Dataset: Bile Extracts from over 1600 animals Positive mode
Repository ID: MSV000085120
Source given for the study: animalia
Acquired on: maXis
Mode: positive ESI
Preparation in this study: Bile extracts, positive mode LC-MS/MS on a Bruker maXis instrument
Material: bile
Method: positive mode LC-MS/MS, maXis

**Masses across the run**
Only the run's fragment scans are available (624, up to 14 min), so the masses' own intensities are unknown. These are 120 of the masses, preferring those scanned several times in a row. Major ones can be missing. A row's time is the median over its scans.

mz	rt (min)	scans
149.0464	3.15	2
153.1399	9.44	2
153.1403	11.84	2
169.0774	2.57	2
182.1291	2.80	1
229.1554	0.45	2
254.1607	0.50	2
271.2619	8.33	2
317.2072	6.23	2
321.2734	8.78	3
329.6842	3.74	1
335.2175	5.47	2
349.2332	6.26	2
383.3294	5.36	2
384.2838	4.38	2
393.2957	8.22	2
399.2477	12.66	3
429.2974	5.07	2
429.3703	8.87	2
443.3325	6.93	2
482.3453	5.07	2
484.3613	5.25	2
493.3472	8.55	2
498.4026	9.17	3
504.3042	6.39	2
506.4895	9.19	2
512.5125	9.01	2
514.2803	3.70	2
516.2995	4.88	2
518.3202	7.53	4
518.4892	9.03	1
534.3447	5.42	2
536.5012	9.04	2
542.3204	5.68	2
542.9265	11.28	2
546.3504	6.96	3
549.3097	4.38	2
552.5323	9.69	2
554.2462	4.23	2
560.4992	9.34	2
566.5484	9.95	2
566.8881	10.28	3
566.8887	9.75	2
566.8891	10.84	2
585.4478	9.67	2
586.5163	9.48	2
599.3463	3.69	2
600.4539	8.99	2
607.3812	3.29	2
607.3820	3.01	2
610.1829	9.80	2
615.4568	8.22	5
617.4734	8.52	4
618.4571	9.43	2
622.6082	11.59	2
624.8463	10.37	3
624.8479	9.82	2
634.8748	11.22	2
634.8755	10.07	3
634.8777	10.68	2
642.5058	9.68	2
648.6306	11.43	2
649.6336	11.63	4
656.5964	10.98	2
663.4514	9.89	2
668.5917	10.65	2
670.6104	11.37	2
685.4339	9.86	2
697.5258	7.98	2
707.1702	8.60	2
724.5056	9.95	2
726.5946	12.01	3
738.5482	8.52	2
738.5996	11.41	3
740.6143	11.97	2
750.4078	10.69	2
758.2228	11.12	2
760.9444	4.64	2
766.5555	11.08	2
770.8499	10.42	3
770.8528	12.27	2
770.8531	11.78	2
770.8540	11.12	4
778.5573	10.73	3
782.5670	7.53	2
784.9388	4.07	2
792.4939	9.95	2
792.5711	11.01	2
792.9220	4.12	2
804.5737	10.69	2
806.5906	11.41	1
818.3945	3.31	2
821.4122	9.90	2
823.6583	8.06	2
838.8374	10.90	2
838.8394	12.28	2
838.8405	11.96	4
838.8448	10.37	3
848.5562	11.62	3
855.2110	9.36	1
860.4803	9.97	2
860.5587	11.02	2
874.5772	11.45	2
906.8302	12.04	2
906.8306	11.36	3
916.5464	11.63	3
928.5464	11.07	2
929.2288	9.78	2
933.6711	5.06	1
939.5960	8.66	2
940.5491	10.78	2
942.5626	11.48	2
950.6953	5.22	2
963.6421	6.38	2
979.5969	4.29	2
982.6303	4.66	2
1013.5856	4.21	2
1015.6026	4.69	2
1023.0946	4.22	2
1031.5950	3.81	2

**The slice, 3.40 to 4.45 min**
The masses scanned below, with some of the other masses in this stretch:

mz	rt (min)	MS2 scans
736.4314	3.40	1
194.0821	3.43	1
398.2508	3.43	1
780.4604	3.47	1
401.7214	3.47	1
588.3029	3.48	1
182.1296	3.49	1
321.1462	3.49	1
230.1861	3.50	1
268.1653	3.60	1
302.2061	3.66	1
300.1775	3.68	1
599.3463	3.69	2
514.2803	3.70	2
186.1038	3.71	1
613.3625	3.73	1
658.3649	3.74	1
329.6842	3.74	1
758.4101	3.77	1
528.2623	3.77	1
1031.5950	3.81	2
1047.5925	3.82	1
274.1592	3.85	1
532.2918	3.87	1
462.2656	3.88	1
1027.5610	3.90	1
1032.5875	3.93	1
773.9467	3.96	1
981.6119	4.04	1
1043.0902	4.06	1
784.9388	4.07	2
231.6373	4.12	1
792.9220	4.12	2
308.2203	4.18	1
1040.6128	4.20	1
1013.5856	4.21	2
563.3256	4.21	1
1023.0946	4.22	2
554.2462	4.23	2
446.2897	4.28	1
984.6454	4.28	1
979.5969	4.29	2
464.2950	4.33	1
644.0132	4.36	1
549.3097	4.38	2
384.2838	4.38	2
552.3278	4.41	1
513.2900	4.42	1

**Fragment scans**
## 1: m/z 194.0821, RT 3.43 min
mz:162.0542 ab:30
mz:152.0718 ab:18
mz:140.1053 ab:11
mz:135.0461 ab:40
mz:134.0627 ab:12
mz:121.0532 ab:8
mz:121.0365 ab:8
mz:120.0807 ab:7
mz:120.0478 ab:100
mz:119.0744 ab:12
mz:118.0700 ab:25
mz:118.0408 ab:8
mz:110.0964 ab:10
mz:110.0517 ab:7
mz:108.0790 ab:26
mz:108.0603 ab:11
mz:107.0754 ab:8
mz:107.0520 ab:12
Composition C10H12NO3+; not identified further. A better scan would help confirm this. Much of the strong signal is not assigned to this ion.

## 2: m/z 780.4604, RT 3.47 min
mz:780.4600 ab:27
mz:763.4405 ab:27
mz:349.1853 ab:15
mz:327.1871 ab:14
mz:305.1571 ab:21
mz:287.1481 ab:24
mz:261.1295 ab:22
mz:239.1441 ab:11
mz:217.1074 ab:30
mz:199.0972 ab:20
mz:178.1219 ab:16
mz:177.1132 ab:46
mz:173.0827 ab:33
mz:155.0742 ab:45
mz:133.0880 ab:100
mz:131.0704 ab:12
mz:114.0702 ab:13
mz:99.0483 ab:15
Mass differences fit NH3 to 763.4405. No formula scored well. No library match.

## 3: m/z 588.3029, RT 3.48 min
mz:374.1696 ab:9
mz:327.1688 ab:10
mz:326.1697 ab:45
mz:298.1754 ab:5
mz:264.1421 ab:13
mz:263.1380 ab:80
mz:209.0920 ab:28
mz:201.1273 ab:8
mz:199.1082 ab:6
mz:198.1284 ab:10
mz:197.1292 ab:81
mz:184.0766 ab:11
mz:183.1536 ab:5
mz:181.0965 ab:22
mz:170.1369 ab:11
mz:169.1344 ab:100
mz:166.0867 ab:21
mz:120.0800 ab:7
[M+H]+ of C29H41N5O8; probably CC(C)C(NC(=O)C1CCCN1)C(=O)NC(CCC(=O)O)C(=O)N1CCCC1C(=O)NC(Cc1ccccc1)C(=O)O or a near isomer. Estimated probability 0.79.
Peak assignments: 120.0800 C8H10N+; 166.0867 C9H12NO2+; 169.1344 C9H17N2O+; 181.0965 C9H13N2O2+; 184.0766 C12H10NO+; 197.1292 C10H17N2O2+; 198.1284 C14H16N+; 199.1082 C9H15N2O3+; 201.1273 C14H17O+; 209.0920 C10H13N2O3+; 263.1380 C14H19N2O3+; 298.1754 C14H24N3O4+

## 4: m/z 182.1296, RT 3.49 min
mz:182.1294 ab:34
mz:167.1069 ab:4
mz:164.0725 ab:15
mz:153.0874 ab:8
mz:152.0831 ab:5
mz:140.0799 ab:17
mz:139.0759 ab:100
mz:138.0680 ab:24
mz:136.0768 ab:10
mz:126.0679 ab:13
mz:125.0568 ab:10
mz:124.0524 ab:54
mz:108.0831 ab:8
Composition C9H16N3O+; not identified further. A better scan would help confirm this. Much of the strong signal is not assigned to this ion.

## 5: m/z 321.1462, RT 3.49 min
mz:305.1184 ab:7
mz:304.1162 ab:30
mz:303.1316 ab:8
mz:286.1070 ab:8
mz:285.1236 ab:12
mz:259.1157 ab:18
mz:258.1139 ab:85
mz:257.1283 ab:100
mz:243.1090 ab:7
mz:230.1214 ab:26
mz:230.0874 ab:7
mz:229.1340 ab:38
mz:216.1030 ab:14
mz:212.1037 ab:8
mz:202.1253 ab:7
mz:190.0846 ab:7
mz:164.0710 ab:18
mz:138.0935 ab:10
Ion formula probably C16H21N2O5+. This ion alone may not settle the call. Estimated probability 0.64.
Peak assignments: 164.0710 C9H10NO2+ loss of C7H11NO3; 216.1030 C13H14NO2+ loss of C3H7NO3; 229.1340 C14H17N2O+ loss of C2H4O4; 257.1283 C15H17N2O2+ loss of CH2O2 + H2O; 258.1139 C15H16NO3+ loss of CH5NO2; 285.1236 C16H17N2O3+ loss of 2 H2O; 286.1070 C16H16NO4+ loss of H2O + NH3; 303.1316 C16H19N2O4+ loss of H2O; 304.1162 C16H18NO5+ loss of NH3

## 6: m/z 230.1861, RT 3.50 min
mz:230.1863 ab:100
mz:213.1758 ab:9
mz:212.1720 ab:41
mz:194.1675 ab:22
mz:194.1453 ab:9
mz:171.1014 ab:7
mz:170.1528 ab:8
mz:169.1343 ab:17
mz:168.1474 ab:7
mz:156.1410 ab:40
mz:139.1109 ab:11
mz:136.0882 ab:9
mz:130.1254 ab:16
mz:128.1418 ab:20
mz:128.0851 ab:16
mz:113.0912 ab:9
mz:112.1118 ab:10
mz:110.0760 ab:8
By mass alone: 112.1118 C7H14N+. No formula scored well. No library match.

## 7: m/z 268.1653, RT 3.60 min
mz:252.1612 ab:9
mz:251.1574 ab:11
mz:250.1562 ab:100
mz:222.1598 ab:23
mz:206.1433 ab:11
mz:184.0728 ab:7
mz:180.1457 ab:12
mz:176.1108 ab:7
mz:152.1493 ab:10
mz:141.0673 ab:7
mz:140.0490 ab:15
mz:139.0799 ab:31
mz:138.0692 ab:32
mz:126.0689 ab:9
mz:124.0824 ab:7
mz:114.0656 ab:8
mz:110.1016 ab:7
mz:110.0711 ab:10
Ion formula probably C13H22N3O3+. Estimated probability 0.56.
Peak assignments: 110.0711 C5H8N3+ loss of C8H14O3; 114.0656 C4H8N3O+ loss of C9H14O2; 140.0490 C10H6N+; 141.0673 C6H9N2O2+ loss of C7H13NO; 222.1598 C12H20N3O+ loss of CH2O2; 250.1562 C13H20N3O2+ loss of H2O

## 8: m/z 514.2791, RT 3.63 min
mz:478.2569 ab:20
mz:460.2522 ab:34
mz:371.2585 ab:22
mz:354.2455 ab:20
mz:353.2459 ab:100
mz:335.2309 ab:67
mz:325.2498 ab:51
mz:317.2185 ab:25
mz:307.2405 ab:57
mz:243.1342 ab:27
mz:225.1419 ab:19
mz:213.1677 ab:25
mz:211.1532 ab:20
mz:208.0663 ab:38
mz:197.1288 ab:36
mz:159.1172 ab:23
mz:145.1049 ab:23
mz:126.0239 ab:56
C26H44NO7S+; most likely C26H43NO7S as [M+H]+. No structure assigned. Estimated probability 0.83. Likely class: Steroids and steroid derivatives. A better scan would help confirm this.
Peak assignments: 145.1049 C8H17S+; 159.1172 C12H15+; 211.1532 C13H23S+; 213.1677 C13H25S+; 307.2405 C23H31+; 353.2459 C24H33O2+; 460.2522 C26H38NO4S+ loss of 3 H2O
Ranked candidates for C26H43NO7S [M+H]+: CC(CCC(=O)NCCS(=O)(=O)O)C1CCC2C3C(O)CC4CC(O)CCC4(C)C3CC(=O)C12C: 12%; none of these: 88%

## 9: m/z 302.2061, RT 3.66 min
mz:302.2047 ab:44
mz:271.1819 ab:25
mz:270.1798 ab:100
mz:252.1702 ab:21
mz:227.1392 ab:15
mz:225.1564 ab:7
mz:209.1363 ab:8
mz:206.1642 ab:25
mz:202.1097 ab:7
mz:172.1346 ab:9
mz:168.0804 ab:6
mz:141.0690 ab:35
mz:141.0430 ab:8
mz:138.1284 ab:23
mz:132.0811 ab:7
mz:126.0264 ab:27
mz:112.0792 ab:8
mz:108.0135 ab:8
C14H28N3O4+; most likely C14H27N3O4 as [M+H]+. No structure assigned. A better scan would help confirm this. Estimated probability 0.72.
Peak assignments: 132.0811 C9H10N+; 138.1284 C9H16N+ loss of C5H12N2O4; 141.0690 C11H9+; 172.1346 C9H18NO2+ loss of C5H10N2O2; 206.1642 C12H20N3+; 227.1392 C11H19N2O3+ loss of C3H9NO; 252.1702 C13H22N3O2+; 270.1798 C13H24N3O3+ loss of CH4O; 302.2047 C14H28N3O4+ precursor
Ranked candidates for C14H27N3O4 [M+H]+: Val-Ala-Ile, CCC(C)C(NC(=O)C(C)NC(=O)C(N)C(C)C)C(=O)O: 15%; Gly-Ile-Ile, CCC(C)C(NC(=O)C(NC(=O)CN)C(C)CC)C(=O)O: 8%; Ala-Val-Ile, CCC(C)C(NC(=O)C(NC(=O)C(C)N)C(C)C)C(=O)O: 7%; Gly-Leu-Ile, CCC(C)C(NC(=O)C(CC(C)C)NC(=O)CN)C(=O)O: 6%; Ala-Val-Leu, CC(C)CC(NC(=O)C(NC(=O)C(C)N)C(C)C)C(=O)O: 5%; none of these: 59%

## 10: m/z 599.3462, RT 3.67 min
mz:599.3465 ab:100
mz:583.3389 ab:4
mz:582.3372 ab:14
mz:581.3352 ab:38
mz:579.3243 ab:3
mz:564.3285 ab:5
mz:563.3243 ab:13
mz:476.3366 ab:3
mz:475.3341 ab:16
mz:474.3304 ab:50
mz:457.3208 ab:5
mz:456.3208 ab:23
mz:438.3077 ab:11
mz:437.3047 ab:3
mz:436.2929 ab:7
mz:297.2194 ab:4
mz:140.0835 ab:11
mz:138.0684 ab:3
Mass differences fit H2O to 581.3352, 2 H2O to 563.3243. Tentative formulas, best first: C37H47N2O5+, score 0.56. If right, neutral C37H46N2O5, [M+H]+. If C37H47N2O5+: peaks explained: 581.3352 C37H45N2O4+, 563.3243 C37H43N2O3+, 457.3208 C31H41N2O+. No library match.

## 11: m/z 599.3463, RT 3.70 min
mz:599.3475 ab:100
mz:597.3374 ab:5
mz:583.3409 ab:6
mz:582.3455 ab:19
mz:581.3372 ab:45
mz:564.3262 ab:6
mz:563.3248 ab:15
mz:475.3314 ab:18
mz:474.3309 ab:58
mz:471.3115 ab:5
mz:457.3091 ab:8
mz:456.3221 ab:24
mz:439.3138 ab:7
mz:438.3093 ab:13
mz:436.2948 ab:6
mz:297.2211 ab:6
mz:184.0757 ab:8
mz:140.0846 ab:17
Mass differences fit H2O to 581.3372, 2 H2O to 563.3248. Tentative formulas, best first: C37H47N2O5+, score 0.26. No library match.

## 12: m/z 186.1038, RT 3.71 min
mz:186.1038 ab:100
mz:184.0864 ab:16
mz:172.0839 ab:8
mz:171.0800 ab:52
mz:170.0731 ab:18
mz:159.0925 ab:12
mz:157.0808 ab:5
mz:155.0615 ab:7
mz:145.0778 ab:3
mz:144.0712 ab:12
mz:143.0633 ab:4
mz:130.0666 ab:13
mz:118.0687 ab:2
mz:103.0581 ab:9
Mass differences fit HCN to 159.0925, CH5N to 155.0615. No formula scored well. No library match.

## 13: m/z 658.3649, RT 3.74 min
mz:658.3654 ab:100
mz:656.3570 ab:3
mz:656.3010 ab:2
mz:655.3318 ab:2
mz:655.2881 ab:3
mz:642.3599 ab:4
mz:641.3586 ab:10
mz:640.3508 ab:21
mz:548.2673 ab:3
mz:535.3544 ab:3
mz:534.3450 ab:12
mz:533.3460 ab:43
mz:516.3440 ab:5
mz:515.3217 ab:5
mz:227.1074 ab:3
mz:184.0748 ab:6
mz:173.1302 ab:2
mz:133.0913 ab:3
Tentative formulas, best first: C42H48N3O4+, score 0.12. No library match.

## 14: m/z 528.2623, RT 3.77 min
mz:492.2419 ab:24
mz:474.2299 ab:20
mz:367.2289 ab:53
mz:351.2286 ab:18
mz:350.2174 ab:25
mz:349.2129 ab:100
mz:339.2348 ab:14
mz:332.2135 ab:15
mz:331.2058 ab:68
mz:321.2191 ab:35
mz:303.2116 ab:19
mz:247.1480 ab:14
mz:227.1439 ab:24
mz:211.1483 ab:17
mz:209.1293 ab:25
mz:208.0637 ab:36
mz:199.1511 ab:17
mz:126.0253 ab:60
Ion formula probably C26H42NO8S+. Estimated probability 0.86. Likely class: Steroids and steroid derivatives. A better scan would help confirm this.
Peak assignments: 199.1511 C12H23S+; 208.0637 C7H14NO4S+; 211.1483 C16H19+; 227.1439 C16H19O+; 247.1480 C19H19+; 303.2116 C23H27+; 321.2191 C23H29O+; 331.2058 C24H27O+; 474.2299 C26H36NO5S+ loss of 3 H2O; 492.2419 C26H38NO6S+ loss of 2 H2O

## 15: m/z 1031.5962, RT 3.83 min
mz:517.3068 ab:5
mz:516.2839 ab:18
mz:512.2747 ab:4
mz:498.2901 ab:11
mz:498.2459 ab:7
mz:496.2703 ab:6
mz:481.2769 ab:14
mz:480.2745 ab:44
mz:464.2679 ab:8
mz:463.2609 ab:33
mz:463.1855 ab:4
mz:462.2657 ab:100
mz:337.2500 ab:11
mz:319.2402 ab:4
Composition C52H91N2O14S2+; not identified further. A better scan would help confirm this. Estimated probability 0.98.
Ranked candidates for C26H45NO7S [2M+H]+: Taurocholic acid, CC(CCC(=O)NCCS(=O)(=O)O)C1CCC2C3C(O)CC4CC(O)CCC4(C)C3CC(O)C12C: 12%; taurohyocholic acid, CC(CCC(=O)NCCS(=O)(=O)O)C1CCC2C3C(O)C(O)C4CC(O)CCC4(C)C3CCC12C: 3%; none of these: 85%

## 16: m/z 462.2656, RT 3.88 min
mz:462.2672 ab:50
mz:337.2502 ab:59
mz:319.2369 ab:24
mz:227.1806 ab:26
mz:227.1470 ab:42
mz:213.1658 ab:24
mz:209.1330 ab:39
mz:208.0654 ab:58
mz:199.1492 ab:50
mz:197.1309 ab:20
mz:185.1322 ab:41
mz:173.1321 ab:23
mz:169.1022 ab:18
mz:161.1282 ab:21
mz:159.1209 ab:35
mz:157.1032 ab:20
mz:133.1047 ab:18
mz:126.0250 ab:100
Ion formula probably C26H40NO4S+. Estimated probability 0.64.
Peak assignments: 133.1047 C7H17S+; 159.1209 C9H19S+; 169.1022 C13H13+; 173.1321 C13H17+; 185.1322 C14H17+; 197.1309 C15H17+; 199.1492 C15H19+; 208.0654 C7H14NO4S+; 209.1330 C16H17+; 213.1658 C13H25S+; 227.1470 C13H23OS+; 227.1806 C17H23+; 337.2502 C24H33O+ loss of C2H7NO3S; 462.2672 C26H40NO4S+ precursor

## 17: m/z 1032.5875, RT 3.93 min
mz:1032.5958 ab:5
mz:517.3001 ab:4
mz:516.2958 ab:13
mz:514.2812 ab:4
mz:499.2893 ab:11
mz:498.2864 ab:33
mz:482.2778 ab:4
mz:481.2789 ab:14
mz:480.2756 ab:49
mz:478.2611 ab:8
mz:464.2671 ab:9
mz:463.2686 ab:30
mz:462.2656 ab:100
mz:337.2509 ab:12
Ion formula probably C52H91N2O14S2+. What was isolated is the M+1 isotope of that ion. Estimated probability 0.87.

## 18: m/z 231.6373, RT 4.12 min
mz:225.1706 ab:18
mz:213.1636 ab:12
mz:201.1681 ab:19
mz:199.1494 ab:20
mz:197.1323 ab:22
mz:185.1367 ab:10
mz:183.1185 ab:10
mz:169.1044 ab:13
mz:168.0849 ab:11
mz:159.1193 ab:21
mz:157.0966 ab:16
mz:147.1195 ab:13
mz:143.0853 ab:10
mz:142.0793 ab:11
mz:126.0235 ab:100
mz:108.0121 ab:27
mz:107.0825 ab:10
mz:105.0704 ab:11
No formula scored well. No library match.

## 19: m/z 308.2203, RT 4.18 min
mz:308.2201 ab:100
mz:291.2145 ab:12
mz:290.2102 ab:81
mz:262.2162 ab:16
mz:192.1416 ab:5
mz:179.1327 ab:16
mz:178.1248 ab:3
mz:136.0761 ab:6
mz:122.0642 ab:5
C18H30NO3+; most likely C18H29NO3 as [M+H]+. No structure assigned. A better scan would help confirm this. Estimated probability 0.72.
Peak assignments: 136.0761 C8H10NO+ loss of C10H20O2; 262.2162 C17H28NO+ loss of CH2O2; 290.2102 C18H28NO2+ loss of H2O; 308.2201 C18H30NO3+ precursor
Ranked candidates for C18H29NO3 [M+H]+: O=C(O)CC1(CN2CC3(CCCCC3)CC2=O)CCCCC1: 46%; 1-hydroxy-12-(5-hydroxy-6-methylpyridin-2-yl)dodecan-6-one, Cc1nc(CCCCCCC(=O)CCCCCO)ccc1O: 6%; none of these: 48%

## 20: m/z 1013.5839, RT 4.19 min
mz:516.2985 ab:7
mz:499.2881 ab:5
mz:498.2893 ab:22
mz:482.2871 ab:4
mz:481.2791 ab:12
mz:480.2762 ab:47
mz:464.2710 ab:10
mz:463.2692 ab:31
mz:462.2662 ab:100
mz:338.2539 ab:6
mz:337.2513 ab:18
Ion formula probably C52H89N2O13S2+. This ion alone may not settle the call. Estimated probability 0.55.

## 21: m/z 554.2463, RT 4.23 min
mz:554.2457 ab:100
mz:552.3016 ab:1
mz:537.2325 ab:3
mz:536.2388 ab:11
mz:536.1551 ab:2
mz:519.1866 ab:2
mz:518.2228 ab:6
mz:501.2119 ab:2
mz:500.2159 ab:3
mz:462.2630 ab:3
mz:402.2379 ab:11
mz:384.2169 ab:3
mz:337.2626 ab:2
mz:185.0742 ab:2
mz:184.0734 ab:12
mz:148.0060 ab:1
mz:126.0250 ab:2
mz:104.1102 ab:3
Mass differences fit H2O to 536.2388, 3 H2O to 500.2159. No formula scored well. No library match.

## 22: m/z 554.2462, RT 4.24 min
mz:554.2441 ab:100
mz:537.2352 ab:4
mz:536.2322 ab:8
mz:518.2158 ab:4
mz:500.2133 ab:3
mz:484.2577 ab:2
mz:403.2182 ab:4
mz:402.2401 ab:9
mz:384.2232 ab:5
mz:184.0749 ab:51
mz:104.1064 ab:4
By mass alone: 104.1064 C5H14NO+. Tentative formulas, best first: C30H34F2N3O5+, score 0.17. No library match.

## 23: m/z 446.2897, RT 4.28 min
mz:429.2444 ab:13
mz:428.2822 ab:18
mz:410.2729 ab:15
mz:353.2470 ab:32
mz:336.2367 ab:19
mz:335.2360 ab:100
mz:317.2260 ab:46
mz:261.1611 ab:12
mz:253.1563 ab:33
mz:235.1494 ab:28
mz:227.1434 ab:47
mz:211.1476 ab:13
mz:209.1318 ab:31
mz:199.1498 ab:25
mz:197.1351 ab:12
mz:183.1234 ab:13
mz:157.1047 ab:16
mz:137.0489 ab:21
[M+H-H2O]+ of C26H41NO6; best candidate, uncertain: 7-oxo-glycodeoxycholate, CC(CCC(=O)NCC(=O)O)C1CCC2C3C(=O)CC4CC(O)CCC4(C)C3CC(O)C12C. Estimated probability 0.52.
Peak assignments: 199.1498 C15H19+; 209.1318 C16H17+; 211.1476 C16H19+; 227.1434 C16H19O+; 235.1494 C18H19+; 317.2260 C24H29+; 335.2360 C24H31O+; 353.2470 C24H33O2+ loss of C2H7NO3; 428.2822 C26H38NO4+ loss of H2O
Ranked candidates for C26H41NO6 [M+H-H2O]+: 7-oxo-glycodeoxycholate, CC(CCC(=O)NCC(=O)O)C1CCC2C3C(=O)CC4CC(O)CCC4(C)C3CC(O)C12C: 52%; none of these: 48%

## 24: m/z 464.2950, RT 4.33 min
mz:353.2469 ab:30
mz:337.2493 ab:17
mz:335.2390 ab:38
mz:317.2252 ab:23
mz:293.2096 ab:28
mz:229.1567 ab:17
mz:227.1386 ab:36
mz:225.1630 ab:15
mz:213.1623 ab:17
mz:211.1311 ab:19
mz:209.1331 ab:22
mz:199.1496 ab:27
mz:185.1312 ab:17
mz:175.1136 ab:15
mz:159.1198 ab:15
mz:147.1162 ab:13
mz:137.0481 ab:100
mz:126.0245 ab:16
C26H42NO6+; most likely C26H41NO6 as [M+H]+. No structure assigned. A better scan would help confirm this. Estimated probability 0.79.
Peak assignments: 147.1162 C11H15+; 185.1312 C14H17+; 199.1496 C15H19+; 209.1331 C16H17+; 213.1623 C16H21+; 225.1630 C17H21+; 293.2096 C18H29O3+ loss of C8H13NO3; 317.2252 C24H29+; 335.2390 C24H31O+; 353.2469 C24H33O2+
Ranked candidates for C26H41NO6 [M+H]+: 7-oxo-glycodeoxycholate, CC(CCC(=O)NCC(=O)O)C1CCC2C3C(=O)CC4CC(O)CCC4(C)C3CC(O)C12C: 39%; none of these: 61%

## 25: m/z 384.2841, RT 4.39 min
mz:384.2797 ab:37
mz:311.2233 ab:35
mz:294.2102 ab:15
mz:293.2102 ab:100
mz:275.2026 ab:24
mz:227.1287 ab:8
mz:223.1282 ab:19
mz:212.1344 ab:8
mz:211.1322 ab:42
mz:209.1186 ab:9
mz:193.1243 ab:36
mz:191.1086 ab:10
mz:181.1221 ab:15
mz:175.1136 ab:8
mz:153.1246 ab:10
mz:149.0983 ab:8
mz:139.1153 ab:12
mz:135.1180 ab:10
By mass alone: 135.1180 C10H15+. No formula scored well. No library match.

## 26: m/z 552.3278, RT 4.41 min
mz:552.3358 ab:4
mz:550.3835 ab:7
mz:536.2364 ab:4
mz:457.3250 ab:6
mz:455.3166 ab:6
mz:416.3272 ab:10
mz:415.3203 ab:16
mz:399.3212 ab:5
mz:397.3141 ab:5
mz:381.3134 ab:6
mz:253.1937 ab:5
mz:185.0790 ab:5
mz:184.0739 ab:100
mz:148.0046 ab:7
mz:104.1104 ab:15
Tentatively the lipid LPC 18:2;O2 (C26H50NO9P, [M+H]+). Estimated probability 0.51.
Peak assignments: 184.0739 C5H15NO4P+; 381.3134 C20H46O4P+ loss of C6H5NO5; 416.3272 C23H47NO3P+ loss of C3H4O6; 552.3358 C26H51NO9P+ precursor

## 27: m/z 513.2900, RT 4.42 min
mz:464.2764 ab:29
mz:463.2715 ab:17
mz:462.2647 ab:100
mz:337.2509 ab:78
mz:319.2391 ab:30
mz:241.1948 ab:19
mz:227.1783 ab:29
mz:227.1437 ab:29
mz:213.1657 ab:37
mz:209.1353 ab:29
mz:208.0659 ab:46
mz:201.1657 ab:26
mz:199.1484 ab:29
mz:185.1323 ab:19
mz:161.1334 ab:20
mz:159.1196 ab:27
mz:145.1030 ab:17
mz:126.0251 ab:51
Ion formula probably C27H45O7S+. A better scan would help confirm this. Estimated probability 0.79.
Peak assignments: 159.1196 C9H19S+; 161.1334 C12H17+; 185.1323 C14H17+; 199.1484 C15H19+; 201.1657 C12H25S+; 209.1353 C13H21S+; 227.1437 C16H19O+; 227.1783 C17H23+; 241.1948 C18H25+; 337.2509 C24H33O+
Ranked candidates for C27H48O9S [M+H-2H2O]+: 5beta-scymnol sulfate, CC(CCC(O)C(CO)COS(=O)(=O)O)C1CCC2C3C(O)CC4CC(O)CCC4(C)C3CC(O)C12C: 28%; none of these: 72%

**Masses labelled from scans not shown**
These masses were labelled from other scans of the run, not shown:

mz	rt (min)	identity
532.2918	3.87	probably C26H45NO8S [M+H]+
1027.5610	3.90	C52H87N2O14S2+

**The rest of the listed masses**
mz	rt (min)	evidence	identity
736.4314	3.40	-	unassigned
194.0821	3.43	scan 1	probably C10H12NO3+ (the spectrum may be mixed)
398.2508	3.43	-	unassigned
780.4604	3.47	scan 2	unassigned
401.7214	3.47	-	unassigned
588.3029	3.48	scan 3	likely CC(C)C(NC(=O)C1CCCN1)C(=O)NC(CCC(=O)O)C(=O)N1CCCC1C(=O)NC(Cc1ccccc1)C(=O)O or an isomer, C29H41N5O8 [M+H]+
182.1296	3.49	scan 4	probably C9H16N3O+ (the spectrum may be mixed)
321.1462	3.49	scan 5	tentatively C16H21N2O5+
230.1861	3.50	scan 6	unassigned
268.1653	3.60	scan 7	tentatively C13H22N3O3+
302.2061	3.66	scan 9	probably C14H27N3O4 [M+H]+
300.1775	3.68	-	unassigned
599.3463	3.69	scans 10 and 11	unassigned
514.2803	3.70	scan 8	probably C26H43NO7S [M+H]+
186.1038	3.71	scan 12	unassigned
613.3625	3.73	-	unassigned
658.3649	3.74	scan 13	unassigned
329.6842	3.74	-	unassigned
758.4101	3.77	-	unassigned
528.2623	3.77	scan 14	tentatively C26H42NO8S+
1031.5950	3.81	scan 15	probably C52H91N2O14S2+
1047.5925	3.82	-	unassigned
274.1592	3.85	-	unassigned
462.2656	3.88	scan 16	tentatively C26H40NO4S+
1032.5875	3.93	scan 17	perhaps an isotope peak of C52H91N2O14S2+
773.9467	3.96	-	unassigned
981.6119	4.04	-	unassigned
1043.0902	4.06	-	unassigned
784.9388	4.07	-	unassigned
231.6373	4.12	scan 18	unassigned
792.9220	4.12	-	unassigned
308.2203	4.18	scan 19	probably C18H29NO3 [M+H]+
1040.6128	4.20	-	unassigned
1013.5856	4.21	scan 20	tentatively C52H89N2O13S2+
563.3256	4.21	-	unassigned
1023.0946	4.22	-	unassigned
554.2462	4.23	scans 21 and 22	unassigned
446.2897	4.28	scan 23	tentatively 7-oxo-glycodeoxycholate, C26H41NO6 [M+H-H2O]+
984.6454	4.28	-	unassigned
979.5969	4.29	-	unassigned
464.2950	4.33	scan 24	probably C26H41NO6 [M+H]+
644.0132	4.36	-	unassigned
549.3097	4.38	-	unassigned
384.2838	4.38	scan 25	unassigned
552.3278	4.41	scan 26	tentatively LPC 18:2;O2, C26H50NO9P [M+H]+
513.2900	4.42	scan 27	tentatively C27H45O7S+